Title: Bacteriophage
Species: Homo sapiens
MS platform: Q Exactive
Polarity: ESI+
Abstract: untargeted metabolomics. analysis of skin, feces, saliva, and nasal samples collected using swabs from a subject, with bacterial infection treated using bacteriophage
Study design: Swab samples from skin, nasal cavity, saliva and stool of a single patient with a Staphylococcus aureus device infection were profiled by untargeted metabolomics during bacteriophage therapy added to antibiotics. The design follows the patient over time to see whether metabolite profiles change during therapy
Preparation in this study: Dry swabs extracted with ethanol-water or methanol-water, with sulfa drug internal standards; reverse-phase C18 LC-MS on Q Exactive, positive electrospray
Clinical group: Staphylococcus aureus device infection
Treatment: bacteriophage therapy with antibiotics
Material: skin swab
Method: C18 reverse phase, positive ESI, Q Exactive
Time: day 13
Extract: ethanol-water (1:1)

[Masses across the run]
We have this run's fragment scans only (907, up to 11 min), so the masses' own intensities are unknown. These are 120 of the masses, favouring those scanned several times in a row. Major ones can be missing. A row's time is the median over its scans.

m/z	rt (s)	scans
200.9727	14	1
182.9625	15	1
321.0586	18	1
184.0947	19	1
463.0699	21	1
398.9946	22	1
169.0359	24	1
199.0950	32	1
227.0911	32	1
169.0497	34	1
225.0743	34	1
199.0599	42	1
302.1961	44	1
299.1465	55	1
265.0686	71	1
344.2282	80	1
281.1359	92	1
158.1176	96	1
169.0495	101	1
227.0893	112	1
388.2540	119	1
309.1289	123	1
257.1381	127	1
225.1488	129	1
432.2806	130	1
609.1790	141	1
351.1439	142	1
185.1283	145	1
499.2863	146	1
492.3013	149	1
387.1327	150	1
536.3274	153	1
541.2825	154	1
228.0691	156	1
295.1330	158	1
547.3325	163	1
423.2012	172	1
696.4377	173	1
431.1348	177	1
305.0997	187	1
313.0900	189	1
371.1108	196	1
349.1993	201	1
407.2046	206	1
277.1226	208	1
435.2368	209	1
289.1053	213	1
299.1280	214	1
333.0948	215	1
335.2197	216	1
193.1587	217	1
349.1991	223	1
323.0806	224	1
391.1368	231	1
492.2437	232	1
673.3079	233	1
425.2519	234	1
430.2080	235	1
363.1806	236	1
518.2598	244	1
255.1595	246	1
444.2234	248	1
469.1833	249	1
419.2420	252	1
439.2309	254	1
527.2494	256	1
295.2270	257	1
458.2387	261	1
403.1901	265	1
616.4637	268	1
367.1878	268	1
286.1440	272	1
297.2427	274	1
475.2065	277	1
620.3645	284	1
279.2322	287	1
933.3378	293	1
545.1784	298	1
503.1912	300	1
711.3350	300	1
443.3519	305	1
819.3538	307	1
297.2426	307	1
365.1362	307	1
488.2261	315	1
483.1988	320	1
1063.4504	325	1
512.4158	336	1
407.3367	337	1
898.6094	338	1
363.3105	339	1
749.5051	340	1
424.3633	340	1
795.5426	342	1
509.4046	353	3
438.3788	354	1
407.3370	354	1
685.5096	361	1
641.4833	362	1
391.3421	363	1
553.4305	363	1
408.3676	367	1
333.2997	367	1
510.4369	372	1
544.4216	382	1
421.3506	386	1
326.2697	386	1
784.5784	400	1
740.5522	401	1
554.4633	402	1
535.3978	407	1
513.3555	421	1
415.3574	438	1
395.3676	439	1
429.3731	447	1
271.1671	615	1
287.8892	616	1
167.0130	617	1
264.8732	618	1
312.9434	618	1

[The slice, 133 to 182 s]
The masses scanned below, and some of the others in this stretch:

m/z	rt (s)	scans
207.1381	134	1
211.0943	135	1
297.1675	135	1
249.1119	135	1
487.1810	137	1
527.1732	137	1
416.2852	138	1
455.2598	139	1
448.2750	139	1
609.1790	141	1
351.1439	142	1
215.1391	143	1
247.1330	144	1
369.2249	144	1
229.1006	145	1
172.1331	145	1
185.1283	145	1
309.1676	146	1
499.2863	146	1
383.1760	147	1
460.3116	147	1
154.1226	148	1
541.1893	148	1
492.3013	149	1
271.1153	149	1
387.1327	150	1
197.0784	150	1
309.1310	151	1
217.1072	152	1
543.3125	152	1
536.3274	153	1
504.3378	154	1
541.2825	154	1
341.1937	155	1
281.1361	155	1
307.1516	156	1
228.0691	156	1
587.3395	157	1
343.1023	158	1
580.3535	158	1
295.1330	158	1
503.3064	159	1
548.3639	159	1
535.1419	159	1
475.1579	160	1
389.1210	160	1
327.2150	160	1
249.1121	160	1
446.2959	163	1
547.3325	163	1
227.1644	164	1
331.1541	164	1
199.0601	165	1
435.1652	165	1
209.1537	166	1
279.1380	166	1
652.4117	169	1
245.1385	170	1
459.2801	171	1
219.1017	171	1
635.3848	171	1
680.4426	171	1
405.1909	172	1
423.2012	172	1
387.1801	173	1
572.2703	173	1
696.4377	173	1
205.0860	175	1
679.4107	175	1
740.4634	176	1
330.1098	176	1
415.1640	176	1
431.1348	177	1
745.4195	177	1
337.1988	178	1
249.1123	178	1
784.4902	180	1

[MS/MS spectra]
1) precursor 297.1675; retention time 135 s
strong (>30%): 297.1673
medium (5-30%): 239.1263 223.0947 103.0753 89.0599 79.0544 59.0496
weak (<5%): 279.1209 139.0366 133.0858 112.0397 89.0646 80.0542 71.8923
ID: Small ions: 133.0858 C6H13O3+, 103.0753 C5H11O2+, 89.0599 C4H9O2+, 79.0544 C6H7+, 59.0496 C3H7O+.

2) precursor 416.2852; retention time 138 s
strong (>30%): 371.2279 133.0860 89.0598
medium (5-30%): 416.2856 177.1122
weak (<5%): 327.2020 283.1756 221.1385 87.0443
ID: Likely formula C18H38O9 ([M+NH4]+, ion C18H42NO9+). (p = 0.84). Likely class: Organooxygen compounds.
Candidates for C18H38O9 [M+NH4]+, with the chance of each: 0.41 3,6,9,12,15,18,21,24-octaoxahexacosan-1-ol, CCOCCOCCOCCOCCOCCOCCOCCOCCO; 0.59 none of these
Assigned peaks: 416.2856 precursor; 371.2279 C16H35O9+; 283.1756 C12H27O7+; 177.1122 C8H17O4+; 133.0860 C6H13O3+; 89.0598 C4H9O2+

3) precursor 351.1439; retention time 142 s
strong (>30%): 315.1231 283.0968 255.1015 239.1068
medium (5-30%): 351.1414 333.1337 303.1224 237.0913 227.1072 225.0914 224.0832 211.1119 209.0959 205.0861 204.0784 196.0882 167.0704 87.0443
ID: Tentative composition C18H23O7+. Another ion of the same compound would help confirm this. (p = 0.57).
Assigned peaks: 351.1414 precursor; 333.1337 C18H21O6+; 315.1231 C18H19O5+; 303.1224 C17H19O5+; 283.0968 C17H15O4+; 255.1015 C16H15O3+; 239.1068 C16H15O2+; 237.0913 C16H13O2+; 227.1072 C15H15O2+; 225.0914 C15H13O2+; 224.0832 C15H12O2+•; 211.1119 C15H15O+; 209.0959 C15H13O+; 205.0861 C12H13O3+; 204.0784 C12H12O3+•; 196.0882 C14H12O+•; 167.0704 C9H11O3+; 87.0443 C4H7O2+

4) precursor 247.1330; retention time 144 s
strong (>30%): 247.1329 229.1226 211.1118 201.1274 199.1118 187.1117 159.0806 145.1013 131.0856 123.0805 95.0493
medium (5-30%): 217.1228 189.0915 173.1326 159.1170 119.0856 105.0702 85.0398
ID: Ion formula C15H19O3+; adduct and structure open. (p = 1.00).
Assigned peaks: 247.1329 precursor; 229.1226 C15H17O2+; 217.1228 C14H17O2+; 211.1118 C15H15O+; 201.1274 C14H17O+; 199.1118 C14H15O+; 189.0915 C12H13O2+; 187.1117 C13H15O+; 173.1326 C13H17+; 159.1170 C12H15+; 159.0806 C11H11O+; 145.1013 C11H13+; 131.0856 C10H11+; 123.0805 C8H11O+; 119.0856 C9H11+; 105.0702 C8H9+; 95.0493 C6H7O+

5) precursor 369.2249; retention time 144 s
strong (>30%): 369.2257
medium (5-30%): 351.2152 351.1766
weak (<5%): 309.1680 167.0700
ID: Ion formula C18H34NaO6+; adduct and structure open. (p = 0.95).
Assigned peaks: 369.2257 precursor; 351.2152 C18H32NaO5+; 309.1680 C15H26NaO5+; 167.0700 C9H11O3+

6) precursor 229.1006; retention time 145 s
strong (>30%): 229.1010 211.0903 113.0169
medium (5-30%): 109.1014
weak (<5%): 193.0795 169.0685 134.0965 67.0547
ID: Likely formula C10H16N2O2S ([M+H]+, ion C10H17N2O2S+). (p = 0.99).
Candidates for C10H16N2O2S [M+H]+, with the chance of each: 0.12 Nc1nc(CCCCCCC(=O)O)cs1 (in silico); 0.88 none of these
Assigned peaks: 229.1010 precursor; 211.0903 C10H15N2OS+; 134.0965 C9H12N+; 113.0169 C4H5N2S+; 109.1014 C8H13+

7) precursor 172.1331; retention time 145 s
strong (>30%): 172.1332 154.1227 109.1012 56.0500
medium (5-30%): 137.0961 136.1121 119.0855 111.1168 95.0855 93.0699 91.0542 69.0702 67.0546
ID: Likely formula C9H17NO2 ([M+H]+, ion C9H18NO2+). (p = 0.76).
Assigned peaks: 172.1332 precursor; 154.1227 C9H16NO+; 137.0961 C9H13O+; 136.1121 C9H14N+; 119.0855 C9H11+; 111.1168 C8H15+; 109.1012 C8H13+; 95.0855 C7H11+; 93.0699 C7H9+; 91.0542 C7H7+; 69.0702 C5H9+; 67.0546 C5H7+; 56.0500 C3H6N+

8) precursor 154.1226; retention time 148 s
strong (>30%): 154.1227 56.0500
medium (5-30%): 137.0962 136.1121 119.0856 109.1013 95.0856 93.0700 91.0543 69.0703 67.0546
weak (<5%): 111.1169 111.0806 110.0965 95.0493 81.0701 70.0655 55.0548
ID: Comes out with scan 7, and together they fit one molecule, C9H17NO2, as [M+H]+ there and [M+H-H2O]+ here. So this ion is probably C9H16NO+.
Assigned peaks: 154.1227 precursor; 137.0962 C9H13O+; 136.1121 C9H14N+; 119.0856 C9H11+; 111.0806 C7H11O+; 110.0965 C7H12N+; 109.1013 C8H13+; 95.0856 C7H11+; 95.0493 C6H7O+; 93.0700 C7H9+; 91.0543 C7H7+; 81.0701 C6H9+; 70.0655 C4H8N+; 69.0703 C5H9+; 67.0546 C5H7+; 56.0500 C3H6N+; 55.0548 C4H7+

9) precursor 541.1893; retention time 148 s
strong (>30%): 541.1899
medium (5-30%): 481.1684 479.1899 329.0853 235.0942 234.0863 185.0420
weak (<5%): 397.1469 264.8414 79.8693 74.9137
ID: Likely formula C23H34O13 ([M+Na]+, ion C23H34NaO13+). (p = 0.98). Likely class: Saccharolipids.
Candidates for C23H34O13 [M+Na]+, with the chance of each: 0.21 COc1cc(CCCO)cc(OC)c1OC1OC(COC(=O)CC(C)(O)CC(=O)O)C(O)C(O)C1O (in silico); 0.79 none of these
Assigned peaks: 541.1899 precursor; 481.1684 C21H30NaO11+; 479.1899 C22H32NaO10+; 397.1469 C17H26NaO9+; 329.0853 C12H18NaO9+; 235.0942 C11H16NaO4+; 234.0863 C11H15NaO4+•; 185.0420 C6H10NaO5+

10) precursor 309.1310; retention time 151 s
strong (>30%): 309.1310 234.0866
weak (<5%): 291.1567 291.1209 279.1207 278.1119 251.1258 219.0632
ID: Likely formula C14H22O6 ([M+Na]+, ion C14H22NaO6+). (p = 0.93).
Candidates for C14H22O6 [M+Na]+, with the chance of each: 0.48 COc1cc(CCCO)cc(OC)c1OC(CO)CO; 0.52 none of these
Assigned peaks: 309.1310 precursor; 279.1207 C13H20NaO5+; 251.1258 C12H20NaO4+; 234.0866 C11H15NaO4+•; 219.0632 C10H12NaO4+

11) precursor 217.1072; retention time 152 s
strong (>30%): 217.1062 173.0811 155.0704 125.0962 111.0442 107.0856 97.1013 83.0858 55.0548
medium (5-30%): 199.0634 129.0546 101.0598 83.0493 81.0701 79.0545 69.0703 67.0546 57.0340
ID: Tentative composition C10H17O5+. (p = 0.76).
Candidates, with the chance of each: 0.09 Lactone G (AA-DEG), O=C1CCCCC(=O)OCCOCCO1 as [M+H]+; 0.04 bis(2-hydroxyethyl) hexanedioate, O=C(CCCCC(=O)OCCO)OCCO as [M+H-H2O]+; 0.87 none of these
Assigned peaks: 217.1062 precursor; 173.0811 C8H13O4+; 155.0704 C8H11O3+; 129.0546 C6H9O3+; 125.0962 C8H13O+; 111.0442 C6H7O2+; 107.0856 C8H11+; 101.0598 C5H9O2+; 97.1013 C7H13+; 83.0858 C6H11+; 83.0493 C5H7O+; 81.0701 C6H9+; 79.0545 C6H7+; 69.0703 C5H9+; 67.0546 C5H7+; 57.0340 C3H5O+; 55.0548 C4H7+

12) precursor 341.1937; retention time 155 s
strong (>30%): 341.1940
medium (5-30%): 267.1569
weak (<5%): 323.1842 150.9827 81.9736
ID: Ion formula C16H30NaO6+; adduct and structure open. (p = 0.98).
Candidates for C16H30O6 [M+Na]+, with the chance of each: 0.10 CCC1CC(C)(CC(C(C)O)C(O)CC(=O)OC)OC1OC (in silico); 0.90 none of these
Assigned peaks: 341.1940 precursor; 323.1842 C16H28NaO5+; 267.1569 C13H24NaO4+

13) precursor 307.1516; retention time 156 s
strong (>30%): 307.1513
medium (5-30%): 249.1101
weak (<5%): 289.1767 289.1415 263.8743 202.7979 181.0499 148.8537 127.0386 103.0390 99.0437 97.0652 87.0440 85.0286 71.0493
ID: Likely formula C15H24O5 ([M+Na]+, ion C15H24NaO5+). (p = 0.96).
Assigned peaks: 307.1513 precursor; 289.1415 C15H22NaO4+; 249.1101 C12H18NaO4+; 181.0499 C9H9O4+; 127.0386 C6H7O3+; 103.0390 C4H7O3+; 99.0437 C5H7O2+; 87.0440 C4H7O2+; 85.0286 C4H5O2+; 71.0493 C4H7O+

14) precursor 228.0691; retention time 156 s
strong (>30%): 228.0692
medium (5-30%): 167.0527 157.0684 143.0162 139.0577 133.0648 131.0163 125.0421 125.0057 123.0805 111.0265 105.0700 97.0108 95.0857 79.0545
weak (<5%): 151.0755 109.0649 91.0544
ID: Tentative composition C10H14NO3S+. (p = 0.76).
Assigned peaks: 228.0692 precursor; 167.0527 C9H11OS+; 157.0684 C8H13OS+; 151.0755 C9H11O2+; 143.0162 C6H7O2S+; 139.0577 C8H11S+; 133.0648 C9H9O+; 131.0163 C5H7O2S+; 125.0421 C7H9S+; 125.0057 C6H5OS+; 123.0805 C8H11O+; 111.0265 C6H7S+; 109.0649 C7H9O+; 105.0700 C8H9+; 97.0108 C5H5S+; 95.0857 C7H11+; 91.0544 C7H7+; 79.0545 C6H7+

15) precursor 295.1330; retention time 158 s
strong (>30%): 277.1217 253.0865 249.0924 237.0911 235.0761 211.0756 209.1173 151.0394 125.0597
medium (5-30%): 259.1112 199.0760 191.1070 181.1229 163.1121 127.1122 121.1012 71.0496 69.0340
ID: Ion formula C19H19O3+; adduct and structure open. (p = 1.00).
Assigned peaks: 277.1217 C19H17O2+; 259.1112 C19H15O+; 253.0865 C16H13O3+; 249.0924 C17H13O2+; 237.0911 C16H13O2+; 235.0761 C16H11O2+; 211.0756 C14H11O2+; 199.0760 C13H11O2+; 191.1070 C12H15O2+; 163.1121 C11H15O+; 151.0394 C8H7O3+; 125.0597 C7H9O2+; 121.1012 C9H13+; 71.0496 C4H7O+; 69.0340 C4H5O+

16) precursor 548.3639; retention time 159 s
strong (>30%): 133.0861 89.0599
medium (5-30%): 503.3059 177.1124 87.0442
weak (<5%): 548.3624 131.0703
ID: Likely formula C24H50O12 ([M+NH4]+, ion C24H54NO12+). (p = 0.95). Likely class: Organooxygen compounds.
Candidates for C24H50O12 [M+NH4]+, with the chance of each: 0.13 CCOCCOCCOCCOCCOCCOCCOCCOCCOCCOCCOCCO (in silico); 0.87 none of these
Assigned peaks: 548.3624 precursor; 503.3059 C22H47O12+; 177.1124 C8H17O4+; 133.0861 C6H13O3+; 89.0599 C4H9O2+; 87.0442 C4H7O2+

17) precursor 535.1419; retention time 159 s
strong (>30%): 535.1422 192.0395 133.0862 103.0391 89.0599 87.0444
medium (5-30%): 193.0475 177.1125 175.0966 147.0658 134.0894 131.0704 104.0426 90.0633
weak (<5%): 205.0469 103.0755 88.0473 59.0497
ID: Likely formula C23H28O13 ([M+Na]+, ion C23H28NaO13+). (p = 0.98). Likely class: Tannins.
Candidates for C23H28O13 [M+Na]+, with the chance of each: 0.15 COc1cc(OC2OC(COC(=O)c3cc(OC)c(O)c(OC)c3)C(O)C(O)C2O)cc(OC)c1O (in silico); 0.03 COc1cc(C(=O)OCC2OC(Oc3c(OC)cc(O)cc3OC)C(O)C(O)C2O)cc(OC)c1O; 0.03 COc1cc(C(=O)OCC2OC(Oc3cc(O)c(OC)c(OC)c3)C(O)C(O)C2O)cc(OC)c1O; 0.79 none of these
Assigned peaks: 535.1422 precursor; 205.0469 C9H10NaO4+; 193.0475 C8H10NaO4+; 192.0395 C8H9NaO4+•; 177.1125 C8H17O4+; 175.0966 C8H15O4+; 147.0658 C6H11O4+; 133.0862 C6H13O3+; 131.0704 C6H11O3+; 103.0755 C5H11O2+; 103.0391 C4H7O3+; 89.0599 C4H9O2+; 87.0444 C4H7O2+; 59.0497 C3H7O+

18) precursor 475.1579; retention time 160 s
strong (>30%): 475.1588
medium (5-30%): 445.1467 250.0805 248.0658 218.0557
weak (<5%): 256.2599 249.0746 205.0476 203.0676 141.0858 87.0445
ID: Likely formula C22H28O10 ([M+Na]+, ion C22H28NaO10+). (p = 0.98).
Candidates for C22H28O10 [M+Na]+, with the chance of each: 0.11 COc1cc(C(O)C(CO)Oc2c(OC)cc(C(=O)CCO)cc2OC)cc(OC)c1O (in silico); 0.03 COc1cc(C(O)C(CO)Oc2c(OC)cc(C3OC3CO)cc2OC)cc(OC)c1O (in silico); 0.86 none of these
Assigned peaks: 475.1588 precursor; 445.1467 C21H26NaO9+; 250.0805 C11H15NaO5+•; 249.0746 C11H14NaO5+; 248.0658 C11H13NaO5+•; 218.0557 C10H11NaO4+•; 205.0476 C9H10NaO4+; 203.0676 C10H12NaO3+; 87.0445 C4H7O2+

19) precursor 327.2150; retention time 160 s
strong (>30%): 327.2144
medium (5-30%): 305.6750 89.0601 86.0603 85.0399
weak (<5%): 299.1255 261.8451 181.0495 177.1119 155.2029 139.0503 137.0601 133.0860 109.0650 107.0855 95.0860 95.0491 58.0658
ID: Small ions: 133.0860 C6H13O3+, 109.0650 C7H9O+, 107.0855 C8H11+, 95.0860 C7H11+, 95.0491 C6H7O+, 89.0601 C4H9O2+, 86.0603 C4H8NO+, 85.0399 C3H5N2O+, 58.0658 C3H8N+.

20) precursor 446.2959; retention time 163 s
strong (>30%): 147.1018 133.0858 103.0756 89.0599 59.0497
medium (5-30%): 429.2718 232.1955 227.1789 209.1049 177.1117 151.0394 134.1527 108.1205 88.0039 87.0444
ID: Likely nonaethylene glycol monomethyl ether, COCCOCCOCCOCCOCCOCCOCCOCCOCCO (C19H40O10, [M+NH4]+). (p = 0.74). Likely class: Organooxygen compounds.
Candidates for C19H40O10 [M+NH4]+, with the chance of each: 0.74 nonaethylene glycol monomethyl ether, COCCOCCOCCOCCOCCOCCOCCOCCOCCO; 0.26 none of these
Assigned peaks: 429.2718 C19H41O10+; 227.1789 C17H23+; 177.1117 C8H17O4+; 151.0394 C8H7O3+; 147.1018 C7H15O3+ (piece *CCOCCOCCOC); 133.0858 C6H13O3+; 103.0756 C5H11O2+ (piece *CCOCCOC); 89.0599 C4H9O2+; 87.0444 C4H7O2+; 59.0497 C3H7O+

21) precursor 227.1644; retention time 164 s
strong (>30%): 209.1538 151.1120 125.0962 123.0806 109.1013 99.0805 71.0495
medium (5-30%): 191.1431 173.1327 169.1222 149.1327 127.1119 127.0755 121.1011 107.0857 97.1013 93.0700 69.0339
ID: Likely formula C13H22O3 ([M+H]+, ion C13H23O3+). (p = 0.88).
Candidates for C13H22O3 [M+H]+, with the chance of each: 0.16 6,6-dimethyl-2,5,10-undecanetrione, CC(=O)CCCC(C)(C)C(=O)CCC(C)=O; 0.84 none of these
Assigned peaks: 209.1538 C13H21O2+; 191.1431 C13H19O+; 173.1327 C13H17+; 169.1222 C10H17O2+; 151.1120 C10H15O+; 149.1327 C11H17+; 127.1119 C8H15O+; 127.0755 C7H11O2+; 125.0962 C8H13O+; 123.0806 C8H11O+; 121.1011 C9H13+; 109.1013 C8H13+; 107.0857 C8H11+; 99.0805 C6H11O+; 97.1013 C7H13+; 93.0700 C7H9+; 71.0495 C4H7O+; 69.0339 C4H5O+

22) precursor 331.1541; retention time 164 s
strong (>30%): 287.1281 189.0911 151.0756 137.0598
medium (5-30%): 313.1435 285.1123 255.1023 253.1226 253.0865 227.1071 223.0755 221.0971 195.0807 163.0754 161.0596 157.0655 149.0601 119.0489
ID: Ion formula C19H23O5+; adduct and structure open. (p = 1.00).
Assigned peaks: 313.1435 C19H21O4+; 287.1281 C17H19O4+; 285.1123 C17H17O4+; 255.1023 C16H15O3+; 253.1226 C17H17O2+; 253.0865 C16H13O3+; 227.1071 C15H15O2+; 221.0971 C16H13O+; 195.0807 C14H11O+; 189.0911 C12H13O2+; 163.0754 C10H11O2+; 161.0596 C10H9O2+; 157.0655 C11H9O+; 151.0756 C9H11O2+; 149.0601 C9H9O2+; 137.0598 C8H9O2+; 119.0489 C8H7O+

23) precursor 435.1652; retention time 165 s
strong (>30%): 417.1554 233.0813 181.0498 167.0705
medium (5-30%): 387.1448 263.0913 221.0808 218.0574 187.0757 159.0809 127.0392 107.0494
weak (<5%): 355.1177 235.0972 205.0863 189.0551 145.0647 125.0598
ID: Likely formula C22H26O9 ([M+H]+, ion C22H27O9+). (p = 0.97). Likely class: Furanoid lignans.
Candidates for C22H26O9 [M+H]+, with the chance of each: 0.45 Ciwujiatone, COc1cc(C(=O)C2COC(c3cc(OC)c(O)c(OC)c3)C2CO)cc(OC)c1O; 0.03 COc1cc(C2OCC3C2COC3(O)c2cc(OC)c(O)c(OC)c2)cc(OC)c1O (in silico); 0.52 none of these
Assigned peaks: 417.1554 C22H25O8+; 387.1448 C21H23O7+; 355.1177 C20H19O6+; 263.0913 C14H15O5+; 235.0972 C13H15O4+; 233.0813 C13H13O4+; 221.0808 C12H13O4+; 205.0863 C12H13O3+; 189.0551 C11H9O3+; 187.0757 C12H11O2+; 181.0498 C9H9O4+; 167.0705 C9H11O3+; 159.0809 C11H11O+; 145.0647 C10H9O+; 127.0392 C6H7O3+; 125.0598 C7H9O2+; 107.0494 C7H7O+

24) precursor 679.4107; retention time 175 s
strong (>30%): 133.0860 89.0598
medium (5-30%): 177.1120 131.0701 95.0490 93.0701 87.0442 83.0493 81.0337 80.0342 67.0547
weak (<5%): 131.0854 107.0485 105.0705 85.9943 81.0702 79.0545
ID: Likely HO-PEG15-OH, OCCOCCOCCOCCOCCOCCOCCOCCOCCOCCOCCOCCOCCOCCOCCO (C30H62O16, [M+H]+). (p = 0.83).
Candidates for C30H62O16 [M+H]+, with the chance of each: 0.83 HO-PEG15-OH, OCCOCCOCCOCCOCCOCCOCCOCCOCCOCCOCCOCCOCCOCCOCCO; 0.17 none of these
Assigned peaks: 177.1120 C8H17O4+ (piece *CCOCCOCCOCCO); 133.0860 C6H13O3+ (piece *CCOCCOCCO); 131.0854 C10H11+; 131.0701 C6H11O3+; 107.0485 C7H7O+; 105.0705 C8H9+; 95.0490 C6H7O+; 93.0701 C7H9+; 89.0598 C4H9O2+ (piece *CCOCCO); 87.0442 C4H7O2+; 83.0493 C5H7O+; 81.0702 C6H9+; 81.0337 C5H5O+; 79.0545 C6H7+; 67.0547 C5H7+

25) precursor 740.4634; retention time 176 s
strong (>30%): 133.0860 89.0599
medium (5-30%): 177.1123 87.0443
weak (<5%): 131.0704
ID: Likely HO-PEG16-OH, OCCOCCOCCOCCOCCOCCOCCOCCOCCOCCOCCOCCOCCOCCOCCOCCO (C32H66O17, [M+NH4]+). (p = 0.84).
Candidates for C32H66O17 [M+NH4]+, with the chance of each: 0.84 HO-PEG16-OH, OCCOCCOCCOCCOCCOCCOCCOCCOCCOCCOCCOCCOCCOCCOCCOCCO; 0.16 none of these
Assigned peaks: 177.1123 C8H17O4+ (piece *CCOCCOCCOCCO); 133.0860 C6H13O3+ (piece *CCOCCOCCO); 131.0704 C6H11O3+; 89.0599 C4H9O2+ (piece *CCOCCO); 87.0443 C4H7O2+

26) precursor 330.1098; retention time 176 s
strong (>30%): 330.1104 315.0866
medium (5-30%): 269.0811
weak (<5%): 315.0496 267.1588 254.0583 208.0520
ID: Reads as metal adduct ion. (p = 0.59)

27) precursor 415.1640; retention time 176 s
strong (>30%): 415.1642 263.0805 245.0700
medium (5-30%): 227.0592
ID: Unknown.

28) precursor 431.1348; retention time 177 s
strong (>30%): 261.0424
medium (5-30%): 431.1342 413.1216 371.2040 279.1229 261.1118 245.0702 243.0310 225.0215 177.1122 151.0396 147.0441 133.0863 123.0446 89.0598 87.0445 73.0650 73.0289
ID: Formula candidates: C23H19N4O5+ 0.63; C17H28NaO9S+ 0.17. Under C23H19N4O5+: assigned ions: 151.0396 C8H7O3+, 147.0441 C9H7O2+, 123.0446 C7H7O2+, 87.0445 C4H7O2+, 73.0650 C4H9O+, 73.0289 C3H5O2+.

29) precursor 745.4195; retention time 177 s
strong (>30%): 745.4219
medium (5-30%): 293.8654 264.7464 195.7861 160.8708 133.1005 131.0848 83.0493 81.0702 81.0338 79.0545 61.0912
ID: Appears at about the same time as scan 25, and the two masses fit one molecule, C32H66O17, as [M+NH4]+ there and [M+Na]+ here. Likely HO-PEG16-OH, OCCOCCOCCOCCOCCOCCOCCOCCOCCOCCOCCOCCOCCOCCOCCOCCO (C32H66O17, [M+Na]+). (p = 0.77). Likely class: Organooxygen compounds. Another ion of the same compound would help confirm this.
Assigned peaks: 745.4219 precursor; 133.1005 C10H13+; 131.0848 C10H11+; 83.0493 C5H7O+; 81.0702 C6H9+; 81.0338 C5H5O+; 79.0545 C6H7+

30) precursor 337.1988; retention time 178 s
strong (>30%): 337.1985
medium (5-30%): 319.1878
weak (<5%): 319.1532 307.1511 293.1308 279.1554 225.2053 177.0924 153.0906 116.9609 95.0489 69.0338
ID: Tentative composition C17H30NaO5+. (p = 0.68).
Assigned peaks: 337.1985 precursor; 319.1878 C17H28NaO4+; 307.1511 C15H24NaO5+; 153.0906 C9H13O2+; 95.0489 C6H7O+; 69.0338 C4H5O+

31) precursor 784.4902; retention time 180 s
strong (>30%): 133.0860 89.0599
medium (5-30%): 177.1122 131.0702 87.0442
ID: Likely HO-PEG17-OH, OCCOCCOCCOCCOCCOCCOCCOCCOCCOCCOCCOCCOCCOCCOCCOCCOCCO (C34H70O18, [M+NH4]+). (p = 0.87). Likely class: Organooxygen compounds.
Candidates for C34H70O18 [M+NH4]+, with the chance of each: 0.87 HO-PEG17-OH, OCCOCCOCCOCCOCCOCCOCCOCCOCCOCCOCCOCCOCCOCCOCCOCCOCCO; 0.13 none of these
Assigned peaks: 177.1122 C8H17O4+ (piece *CCOCCOCCOCCO); 133.0860 C6H13O3+ (piece *CCOCCOCCO); 131.0702 C6H11O3+; 89.0599 C4H9O2+ (piece *CCOCCO); 87.0442 C4H7O2+

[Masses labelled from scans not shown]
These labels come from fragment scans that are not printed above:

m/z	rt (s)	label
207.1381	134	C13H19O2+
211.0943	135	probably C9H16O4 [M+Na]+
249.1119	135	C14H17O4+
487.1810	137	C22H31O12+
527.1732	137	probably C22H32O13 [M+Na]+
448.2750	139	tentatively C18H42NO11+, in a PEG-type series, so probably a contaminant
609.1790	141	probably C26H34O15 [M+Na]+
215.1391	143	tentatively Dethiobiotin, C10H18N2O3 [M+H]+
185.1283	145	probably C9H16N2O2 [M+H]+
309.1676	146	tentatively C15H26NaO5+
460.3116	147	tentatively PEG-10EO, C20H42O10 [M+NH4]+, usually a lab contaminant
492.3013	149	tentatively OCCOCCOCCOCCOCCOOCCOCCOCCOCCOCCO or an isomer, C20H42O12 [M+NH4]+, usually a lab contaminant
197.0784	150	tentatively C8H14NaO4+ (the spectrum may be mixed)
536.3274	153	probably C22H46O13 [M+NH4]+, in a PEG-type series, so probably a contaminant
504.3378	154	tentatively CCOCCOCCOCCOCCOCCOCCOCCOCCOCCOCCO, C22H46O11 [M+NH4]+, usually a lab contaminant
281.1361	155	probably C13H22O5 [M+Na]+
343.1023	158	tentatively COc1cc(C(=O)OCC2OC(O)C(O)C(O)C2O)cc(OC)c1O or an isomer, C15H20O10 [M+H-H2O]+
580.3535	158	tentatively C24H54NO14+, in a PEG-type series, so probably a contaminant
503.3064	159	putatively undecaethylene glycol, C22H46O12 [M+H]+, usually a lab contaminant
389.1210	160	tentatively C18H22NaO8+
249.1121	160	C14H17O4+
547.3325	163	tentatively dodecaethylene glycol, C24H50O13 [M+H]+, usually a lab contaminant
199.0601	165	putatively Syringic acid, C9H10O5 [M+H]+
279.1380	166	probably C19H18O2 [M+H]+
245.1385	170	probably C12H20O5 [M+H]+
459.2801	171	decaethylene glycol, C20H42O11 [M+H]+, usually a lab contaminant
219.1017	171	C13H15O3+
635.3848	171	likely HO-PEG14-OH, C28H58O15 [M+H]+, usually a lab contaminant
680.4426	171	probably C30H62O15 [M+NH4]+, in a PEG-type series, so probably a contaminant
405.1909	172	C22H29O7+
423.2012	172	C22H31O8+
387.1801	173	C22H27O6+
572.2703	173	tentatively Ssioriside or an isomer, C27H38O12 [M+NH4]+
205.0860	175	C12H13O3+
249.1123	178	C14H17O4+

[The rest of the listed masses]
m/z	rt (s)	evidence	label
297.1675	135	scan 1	unknown
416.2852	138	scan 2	probably C18H38O9 [M+NH4]+, in a PEG-type series, so probably a contaminant
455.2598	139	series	probably a PEG-type polymer or detergent, in a series 44.026 Da apart in neutral mass
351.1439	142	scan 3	tentatively C18H23O7+
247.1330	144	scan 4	C15H19O3+
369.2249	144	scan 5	C18H34NaO6+
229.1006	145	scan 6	probably C10H16N2O2S [M+H]+
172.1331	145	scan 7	probably C9H17NO2 [M+H]+
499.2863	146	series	probably a PEG-type polymer or detergent, in a series 44.026 Da apart in neutral mass
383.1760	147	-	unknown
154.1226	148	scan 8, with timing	probably [M+H-H2O]+ of the molecule that gives 172.1331 (C9H17NO2)
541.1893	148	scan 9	probably C23H34O13 [M+Na]+
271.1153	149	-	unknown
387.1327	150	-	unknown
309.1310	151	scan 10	probably C14H22O6 [M+Na]+
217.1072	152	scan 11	tentatively C10H17O5+
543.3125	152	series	probably a PEG-type polymer or detergent, in a series 44.026 Da apart in neutral mass
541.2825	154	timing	probably [M+Na]+ of the molecule that gives 536.3274 (C22H46O13), in a PEG-type series, so probably a contaminant
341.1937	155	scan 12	C16H30NaO6+
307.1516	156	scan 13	probably C15H24O5 [M+Na]+
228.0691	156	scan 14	tentatively C10H14NO3S+
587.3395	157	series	probably a PEG-type polymer or detergent, in a series 44.026 Da apart in neutral mass
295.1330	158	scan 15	C19H19O3+
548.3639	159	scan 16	probably C24H50O12 [M+NH4]+, in a PEG-type series, so probably a contaminant
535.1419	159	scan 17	probably C23H28O13 [M+Na]+
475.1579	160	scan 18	probably C22H28O10 [M+Na]+
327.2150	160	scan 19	unknown
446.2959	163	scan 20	likely nonaethylene glycol monomethyl ether, C19H40O10 [M+NH4]+, usually a lab contaminant
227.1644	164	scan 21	probably C13H22O3 [M+H]+
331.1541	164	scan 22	C19H23O5+
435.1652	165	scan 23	probably C22H26O9 [M+H]+
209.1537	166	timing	probably [M+H-H2O]+ of the molecule that gives 227.1644 (C13H22O3)
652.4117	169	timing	probably [M+NH4]+ of the molecule that gives 635.3848 (likely HO-PEG14-OH), usually a lab contaminant
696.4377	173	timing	probably [M+NH4]+ of the molecule that gives 679.4107 (likely HO-PEG15-OH), usually a lab contaminant
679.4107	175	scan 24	likely HO-PEG15-OH, C30H62O16 [M+H]+, usually a lab contaminant
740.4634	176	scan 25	likely HO-PEG16-OH, C32H66O17 [M+NH4]+, usually a lab contaminant
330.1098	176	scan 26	probably a metal adduct ion
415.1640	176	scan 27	unknown
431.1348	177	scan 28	unknown
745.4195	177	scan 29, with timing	probably [M+Na]+ of the molecule that gives 740.4634 (likely HO-PEG16-OH), usually a lab contaminant
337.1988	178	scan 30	tentatively C17H30NaO5+
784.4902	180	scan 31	likely HO-PEG17-OH, C34H70O18 [M+NH4]+, usually a lab contaminant

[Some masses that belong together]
- At 145 s, 2 masses probably come from one molecule, C9H17NO2: 172.1331 [M+H]+ and 154.1226 [M+H-H2O]+.
- At 153 s, 2 masses probably come from one molecule, C22H46O13, in a PEG-type series, so probably a contaminant: 536.3274 [M+NH4]+ and 541.2825 [M+Na]+.
- At 164 s, 2 masses probably come from one molecule, C13H22O3: 227.1644 [M+H]+ and 209.1537 [M+H-H2O]+.
- At 171 s, 2 masses probably come from one molecule, likely HO-PEG14-OH (C28H58O15), usually a lab contaminant: 635.3848 [M+H]+ and 652.4117 [M+NH4]+.
- At 175 s, 2 masses probably come from one molecule, likely HO-PEG15-OH (C30H62O16), usually a lab contaminant: 679.4107 [M+H]+ and 696.4377 [M+NH4]+.
- At 176 s, 2 masses probably come from one molecule, likely HO-PEG16-OH (C32H66O17), usually a lab contaminant: 740.4634 [M+NH4]+ and 745.4195 [M+Na]+.